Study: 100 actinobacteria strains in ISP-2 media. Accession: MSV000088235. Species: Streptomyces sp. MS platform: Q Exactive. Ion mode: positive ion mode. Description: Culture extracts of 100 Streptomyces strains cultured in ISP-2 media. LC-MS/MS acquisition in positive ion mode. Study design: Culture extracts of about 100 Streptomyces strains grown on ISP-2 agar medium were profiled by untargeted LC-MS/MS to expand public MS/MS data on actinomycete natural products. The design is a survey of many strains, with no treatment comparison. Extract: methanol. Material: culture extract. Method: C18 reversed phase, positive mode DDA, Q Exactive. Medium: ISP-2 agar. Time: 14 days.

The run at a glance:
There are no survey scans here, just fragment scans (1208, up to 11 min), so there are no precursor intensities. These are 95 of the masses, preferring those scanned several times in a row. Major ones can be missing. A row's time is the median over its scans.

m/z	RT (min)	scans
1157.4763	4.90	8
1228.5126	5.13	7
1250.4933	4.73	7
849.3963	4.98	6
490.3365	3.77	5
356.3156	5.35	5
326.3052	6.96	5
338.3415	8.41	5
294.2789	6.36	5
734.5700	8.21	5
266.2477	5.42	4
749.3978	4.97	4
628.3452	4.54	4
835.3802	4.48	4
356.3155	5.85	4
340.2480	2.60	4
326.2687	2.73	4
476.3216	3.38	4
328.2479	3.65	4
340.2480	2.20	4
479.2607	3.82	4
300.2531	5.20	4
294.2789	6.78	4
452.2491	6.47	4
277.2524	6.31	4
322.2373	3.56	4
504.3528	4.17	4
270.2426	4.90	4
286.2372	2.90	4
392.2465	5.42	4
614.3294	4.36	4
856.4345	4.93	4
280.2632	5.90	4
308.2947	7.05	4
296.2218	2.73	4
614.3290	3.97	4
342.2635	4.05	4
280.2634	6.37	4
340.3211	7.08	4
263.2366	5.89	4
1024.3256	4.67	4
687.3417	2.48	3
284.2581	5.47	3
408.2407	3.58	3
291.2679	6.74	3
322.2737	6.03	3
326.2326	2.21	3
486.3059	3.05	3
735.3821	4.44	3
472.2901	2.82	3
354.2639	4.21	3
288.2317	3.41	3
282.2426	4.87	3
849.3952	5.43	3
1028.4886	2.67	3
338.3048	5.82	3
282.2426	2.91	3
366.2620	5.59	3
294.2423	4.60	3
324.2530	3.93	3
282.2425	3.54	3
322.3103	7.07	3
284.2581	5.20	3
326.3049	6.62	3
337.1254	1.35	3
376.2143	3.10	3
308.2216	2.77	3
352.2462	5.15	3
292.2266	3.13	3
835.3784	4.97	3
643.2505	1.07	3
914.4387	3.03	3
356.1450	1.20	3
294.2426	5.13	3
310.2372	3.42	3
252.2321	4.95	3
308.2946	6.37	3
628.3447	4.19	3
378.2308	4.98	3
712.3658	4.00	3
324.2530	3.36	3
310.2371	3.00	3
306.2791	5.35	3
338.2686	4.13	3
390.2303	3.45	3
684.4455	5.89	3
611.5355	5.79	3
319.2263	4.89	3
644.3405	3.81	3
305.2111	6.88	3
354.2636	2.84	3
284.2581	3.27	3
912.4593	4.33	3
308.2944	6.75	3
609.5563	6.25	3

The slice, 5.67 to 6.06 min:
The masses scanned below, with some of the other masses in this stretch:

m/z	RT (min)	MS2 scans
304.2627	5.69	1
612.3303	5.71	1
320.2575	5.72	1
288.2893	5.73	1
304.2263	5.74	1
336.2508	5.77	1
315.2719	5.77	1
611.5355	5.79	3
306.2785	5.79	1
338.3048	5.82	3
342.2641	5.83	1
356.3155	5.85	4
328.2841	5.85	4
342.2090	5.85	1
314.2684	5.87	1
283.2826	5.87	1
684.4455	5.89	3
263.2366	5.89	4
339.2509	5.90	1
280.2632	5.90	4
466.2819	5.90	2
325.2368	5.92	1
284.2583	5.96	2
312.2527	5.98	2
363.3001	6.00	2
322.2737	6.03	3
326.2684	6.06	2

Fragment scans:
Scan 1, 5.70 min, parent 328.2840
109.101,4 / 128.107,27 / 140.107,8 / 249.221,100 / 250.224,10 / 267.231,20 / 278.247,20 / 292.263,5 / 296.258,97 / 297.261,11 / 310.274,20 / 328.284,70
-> C19H38NO3+; most likely C19H37NO3 as [M+H]+. No structure assigned.
Peak formulas, by exact mass: m/z 128.107 C7H14NO+ | m/z 140.107 C8H14NO+ | m/z 249.221 C17H29O+ | m/z 267.231 C17H31O2+ | m/z 278.247 C18H32NO+ | m/z 292.263 C19H34NO+ | m/z 296.258 C18H34NO2+ | m/z 310.274 C19H36NO2+ | m/z 328.284 C19H38NO3+ precursor

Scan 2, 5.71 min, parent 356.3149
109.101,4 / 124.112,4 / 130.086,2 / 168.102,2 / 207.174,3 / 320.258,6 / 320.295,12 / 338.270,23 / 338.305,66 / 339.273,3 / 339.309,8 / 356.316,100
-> C21H42NO3+; most likely C21H41NO3 as [M+H]+. No structure assigned.
Peak formulas, by exact mass: m/z 109.101 C8H13+ | m/z 124.112 C8H14N+ | m/z 320.295 C21H38NO+ | m/z 338.305 C21H40NO2+ | m/z 356.316 C21H42NO3+ precursor

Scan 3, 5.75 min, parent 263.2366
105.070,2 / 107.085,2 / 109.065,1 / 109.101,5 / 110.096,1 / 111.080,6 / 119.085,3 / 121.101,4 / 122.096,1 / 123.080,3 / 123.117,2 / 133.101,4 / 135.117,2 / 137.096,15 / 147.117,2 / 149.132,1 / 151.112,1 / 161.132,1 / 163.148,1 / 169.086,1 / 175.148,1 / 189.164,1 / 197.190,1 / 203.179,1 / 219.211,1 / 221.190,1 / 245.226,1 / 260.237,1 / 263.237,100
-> Composition C18H31O+; not identified further.
Peak formulas, by exact mass: m/z 105.070 C8H9+ | m/z 107.085 C8H11+ | m/z 109.065 C7H9O+ | m/z 109.101 C8H13+ | m/z 111.080 C7H11O+ | m/z 119.085 C9H11+ | m/z 121.101 C9H13+ | m/z 123.080 C8H11O+ | m/z 123.117 C9H15+ | m/z 133.101 C10H13+ | m/z 135.117 C10H15+ | m/z 137.096 C9H13O+ | m/z 147.117 C11H15+ | m/z 149.132 C11H17+ | m/z 151.112 C10H15O+ | m/z 161.132 C12H17+ | m/z 175.148 C13H19+ | m/z 189.164 C14H21+ | m/z 197.190 C13H25O+ | m/z 219.211 C16H27+ | m/z 245.226 C18H29+ | m/z 263.237 C18H31O+ precursor

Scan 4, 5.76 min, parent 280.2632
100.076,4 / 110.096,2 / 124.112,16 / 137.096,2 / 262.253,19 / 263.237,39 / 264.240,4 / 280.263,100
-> Composition C18H34NO+; not identified further.
Peak formulas, by exact mass: m/z 100.076 C5H10NO+ | m/z 110.096 C7H12N+ | m/z 124.112 C8H14N+ | m/z 137.096 C9H13O+ | m/z 262.253 C18H32N+ | m/z 263.237 C18H31O+ | m/z 280.263 C18H34NO+ precursor

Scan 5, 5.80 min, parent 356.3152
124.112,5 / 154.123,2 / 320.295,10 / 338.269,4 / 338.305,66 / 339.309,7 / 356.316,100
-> C21H42NO3+; most likely C21H41NO3 as [M+H]+. No structure assigned.
Peak formulas, by exact mass: m/z 124.112 C8H14N+ | m/z 320.295 C21H38NO+ | m/z 338.305 C21H40NO2+ | m/z 356.316 C21H42NO3+ precursor

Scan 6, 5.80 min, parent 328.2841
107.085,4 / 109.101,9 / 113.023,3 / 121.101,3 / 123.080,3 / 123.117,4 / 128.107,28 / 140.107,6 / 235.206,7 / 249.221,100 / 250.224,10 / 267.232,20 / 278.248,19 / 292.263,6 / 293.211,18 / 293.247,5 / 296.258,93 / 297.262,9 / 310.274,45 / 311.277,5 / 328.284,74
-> C19H38NO3+; most likely C19H37NO3 as [M+H]+. No structure assigned.
Peak formulas, by exact mass: m/z 109.101 C8H13+ | m/z 128.107 C7H14NO+ | m/z 140.107 C8H14NO+ | m/z 235.206 C16H27O+ | m/z 249.221 C17H29O+ | m/z 267.232 C17H31O2+ | m/z 278.248 C18H32NO+ | m/z 292.263 C19H34NO+ | m/z 293.247 C19H33O2+ | m/z 296.258 C18H34NO2+ | m/z 310.274 C19H36NO2+ | m/z 328.284 C19H38NO3+ precursor

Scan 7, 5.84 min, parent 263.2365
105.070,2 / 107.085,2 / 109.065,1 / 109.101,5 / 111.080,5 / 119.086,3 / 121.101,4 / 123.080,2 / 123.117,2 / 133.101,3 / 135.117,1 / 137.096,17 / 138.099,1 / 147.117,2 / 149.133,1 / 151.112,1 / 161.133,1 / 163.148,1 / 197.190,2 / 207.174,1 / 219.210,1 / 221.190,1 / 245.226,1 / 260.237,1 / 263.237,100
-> Composition C18H31O+; not identified further.
Peak formulas, by exact mass: m/z 105.070 C8H9+ | m/z 107.085 C8H11+ | m/z 109.065 C7H9O+ | m/z 109.101 C8H13+ | m/z 111.080 C7H11O+ | m/z 119.086 C9H11+ | m/z 121.101 C9H13+ | m/z 123.080 C8H11O+ | m/z 123.117 C9H15+ | m/z 133.101 C10H13+ | m/z 135.117 C10H15+ | m/z 137.096 C9H13O+ | m/z 147.117 C11H15+ | m/z 149.133 C11H17+ | m/z 151.112 C10H15O+ | m/z 161.133 C12H17+ | m/z 163.148 C12H19+ | m/z 197.190 C13H25O+ | m/z 219.210 C16H27+ | m/z 245.226 C18H29+ | m/z 263.237 C18H31O+ precursor

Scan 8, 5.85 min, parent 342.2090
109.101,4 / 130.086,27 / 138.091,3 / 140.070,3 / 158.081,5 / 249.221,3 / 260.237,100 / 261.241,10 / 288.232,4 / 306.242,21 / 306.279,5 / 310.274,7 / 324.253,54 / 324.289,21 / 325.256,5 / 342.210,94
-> Composition C18H32NO3S+; not identified further. This scan alone may not settle the call.
Peak formulas, by exact mass: m/z 130.086 C6H12NO2+ | m/z 158.081 C7H12NO3+ | m/z 260.237 C18H30N+ | m/z 342.210 C18H32NO3S+ precursor

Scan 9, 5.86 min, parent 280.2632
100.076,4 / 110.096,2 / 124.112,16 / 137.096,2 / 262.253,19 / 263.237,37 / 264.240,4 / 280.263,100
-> Composition C18H34NO+; not identified further.
Peak formulas, by exact mass: m/z 100.076 C5H10NO+ | m/z 110.096 C7H12N+ | m/z 124.112 C8H14N+ | m/z 137.096 C9H13O+ | m/z 262.253 C18H32N+ | m/z 263.237 C18H31O+ | m/z 280.263 C18H34NO+ precursor

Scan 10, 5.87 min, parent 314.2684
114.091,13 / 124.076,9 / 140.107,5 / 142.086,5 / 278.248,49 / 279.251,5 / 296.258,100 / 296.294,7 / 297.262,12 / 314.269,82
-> Composition C18H36NO3+; not identified further.
Peak formulas, by exact mass: m/z 114.091 C6H12NO+ | m/z 124.076 C7H10NO+ | m/z 140.107 C8H14NO+ | m/z 142.086 C7H12NO2+ | m/z 278.248 C18H32NO+ | m/z 296.258 C18H34NO2+ | m/z 314.269 C18H36NO3+ precursor

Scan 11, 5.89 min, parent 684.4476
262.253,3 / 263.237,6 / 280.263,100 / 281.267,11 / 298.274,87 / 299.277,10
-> Formula candidates: C35H67NNaO8S+, score 0.21.

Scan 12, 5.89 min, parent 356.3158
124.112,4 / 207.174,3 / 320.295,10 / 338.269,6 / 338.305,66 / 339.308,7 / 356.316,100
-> C21H42NO3+; most likely C21H41NO3 as [M+H]+. No structure assigned.
Peak formulas, by exact mass: m/z 124.112 C8H14N+ | m/z 320.295 C21H38NO+ | m/z 338.305 C21H40NO2+ | m/z 356.316 C21H42NO3+ precursor

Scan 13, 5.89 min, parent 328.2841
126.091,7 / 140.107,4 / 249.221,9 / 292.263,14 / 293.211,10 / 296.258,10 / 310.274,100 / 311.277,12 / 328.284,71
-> C19H38NO3+; most likely C19H37NO3 as [M+H]+. No structure assigned.
Peak formulas, by exact mass: m/z 126.091 C7H12NO+ | m/z 249.221 C17H29O+ | m/z 292.263 C19H34NO+ | m/z 296.258 C18H34NO2+ | m/z 310.274 C19H36NO2+ | m/z 328.284 C19H38NO3+ precursor

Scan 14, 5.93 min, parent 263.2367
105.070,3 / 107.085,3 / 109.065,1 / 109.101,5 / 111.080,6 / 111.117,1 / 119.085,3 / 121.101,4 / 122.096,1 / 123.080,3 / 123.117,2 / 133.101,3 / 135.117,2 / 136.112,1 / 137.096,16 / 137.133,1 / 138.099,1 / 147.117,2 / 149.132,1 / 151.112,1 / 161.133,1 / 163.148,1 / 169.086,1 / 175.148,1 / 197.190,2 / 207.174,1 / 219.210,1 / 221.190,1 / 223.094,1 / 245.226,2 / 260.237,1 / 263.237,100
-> Composition C18H31O+; not identified further.
Peak formulas, by exact mass: m/z 105.070 C8H9+ | m/z 107.085 C8H11+ | m/z 109.101 C8H13+ | m/z 111.080 C7H11O+ | m/z 119.085 C9H11+ | m/z 121.101 C9H13+ | m/z 123.080 C8H11O+ | m/z 123.117 C9H15+ | m/z 133.101 C10H13+ | m/z 135.117 C10H15+ | m/z 137.096 C9H13O+ | m/z 147.117 C11H15+ | m/z 149.132 C11H17+ | m/z 151.112 C10H15O+ | m/z 161.133 C12H17+ | m/z 163.148 C12H19+ | m/z 175.148 C13H19+ | m/z 197.190 C13H25O+ | m/z 207.174 C14H23O+ | m/z 219.210 C16H27+ | m/z 245.226 C18H29+ | m/z 263.237 C18H31O+ precursor

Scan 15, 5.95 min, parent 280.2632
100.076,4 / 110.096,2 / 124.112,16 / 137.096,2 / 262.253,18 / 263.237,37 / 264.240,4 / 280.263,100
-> Composition C18H34NO+; not identified further.
Peak formulas, by exact mass: m/z 100.076 C5H10NO+ | m/z 110.096 C7H12N+ | m/z 124.112 C8H14N+ | m/z 137.096 C9H13O+ | m/z 262.253 C18H32N+ | m/z 263.237 C18H31O+ | m/z 280.263 C18H34NO+ precursor

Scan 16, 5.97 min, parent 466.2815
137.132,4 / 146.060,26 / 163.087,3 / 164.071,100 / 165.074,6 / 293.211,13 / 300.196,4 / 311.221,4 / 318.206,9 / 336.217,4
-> Not annotated.

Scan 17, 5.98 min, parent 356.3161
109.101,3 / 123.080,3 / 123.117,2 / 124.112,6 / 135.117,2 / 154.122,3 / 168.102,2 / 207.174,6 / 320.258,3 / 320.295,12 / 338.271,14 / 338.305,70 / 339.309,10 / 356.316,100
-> C21H42NO3+; most likely C21H41NO3 as [M+H]+. No structure assigned.
Peak formulas, by exact mass: m/z 109.101 C8H13+ | m/z 124.112 C8H14N+ | m/z 320.295 C21H38NO+ | m/z 338.305 C21H40NO2+ | m/z 356.316 C21H42NO3+ precursor

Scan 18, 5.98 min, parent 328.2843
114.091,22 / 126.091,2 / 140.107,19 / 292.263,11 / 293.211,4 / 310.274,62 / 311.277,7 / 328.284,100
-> C19H38NO3+; most likely C19H37NO3 as [M+H]+. No structure assigned.
Peak formulas, by exact mass: m/z 114.091 C6H12NO+ | m/z 140.107 C8H14NO+ | m/z 292.263 C19H34NO+ | m/z 310.274 C19H36NO2+ | m/z 328.284 C19H38NO3+ precursor

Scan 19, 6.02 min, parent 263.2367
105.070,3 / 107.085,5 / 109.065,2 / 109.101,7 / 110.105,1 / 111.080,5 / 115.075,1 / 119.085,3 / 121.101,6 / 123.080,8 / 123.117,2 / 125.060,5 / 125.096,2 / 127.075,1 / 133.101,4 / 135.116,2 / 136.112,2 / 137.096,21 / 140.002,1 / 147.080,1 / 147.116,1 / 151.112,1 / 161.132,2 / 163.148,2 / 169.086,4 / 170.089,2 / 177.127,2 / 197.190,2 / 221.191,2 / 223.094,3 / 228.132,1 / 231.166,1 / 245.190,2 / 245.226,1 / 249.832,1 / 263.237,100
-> Composition C18H31O+; not identified further.
Peak formulas, by exact mass: m/z 105.070 C8H9+ | m/z 107.085 C8H11+ | m/z 109.065 C7H9O+ | m/z 109.101 C8H13+ | m/z 111.080 C7H11O+ | m/z 119.085 C9H11+ | m/z 121.101 C9H13+ | m/z 123.080 C8H11O+ | m/z 123.117 C9H15+ | m/z 125.096 C8H13O+ | m/z 133.101 C10H13+ | m/z 135.116 C10H15+ | m/z 137.096 C9H13O+ | m/z 147.116 C11H15+ | m/z 151.112 C10H15O+ | m/z 161.132 C12H17+ | m/z 163.148 C12H19+ | m/z 177.127 C12H17O+ | m/z 197.190 C13H25O+ | m/z 221.191 C15H25O+ | m/z 245.226 C18H29+ | m/z 263.237 C18H31O+ precursor

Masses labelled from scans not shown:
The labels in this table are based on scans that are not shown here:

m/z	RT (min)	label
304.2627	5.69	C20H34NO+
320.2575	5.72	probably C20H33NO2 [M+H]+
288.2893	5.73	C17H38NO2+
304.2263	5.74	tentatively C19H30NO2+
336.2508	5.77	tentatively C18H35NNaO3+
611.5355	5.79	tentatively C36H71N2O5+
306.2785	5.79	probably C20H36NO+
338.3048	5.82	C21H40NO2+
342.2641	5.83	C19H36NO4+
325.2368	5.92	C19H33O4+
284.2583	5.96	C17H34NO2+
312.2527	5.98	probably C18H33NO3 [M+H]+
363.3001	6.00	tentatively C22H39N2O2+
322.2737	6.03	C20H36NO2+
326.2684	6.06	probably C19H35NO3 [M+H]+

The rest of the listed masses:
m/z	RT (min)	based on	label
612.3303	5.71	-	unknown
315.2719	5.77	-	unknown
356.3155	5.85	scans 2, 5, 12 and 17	probably C21H41NO3 [M+H]+
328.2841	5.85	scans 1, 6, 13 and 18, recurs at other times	probably C19H37NO3 [M+H]+ (perhaps background, or a peak's tail)
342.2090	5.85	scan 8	probably C18H32NO3S+
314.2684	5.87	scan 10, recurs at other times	C18H36NO3+ (perhaps background, or a peak's tail)
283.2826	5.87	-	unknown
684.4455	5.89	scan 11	unknown
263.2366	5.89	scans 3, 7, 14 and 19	C18H31O+
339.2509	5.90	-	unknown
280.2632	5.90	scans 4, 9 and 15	C18H34NO+
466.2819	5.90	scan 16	unknown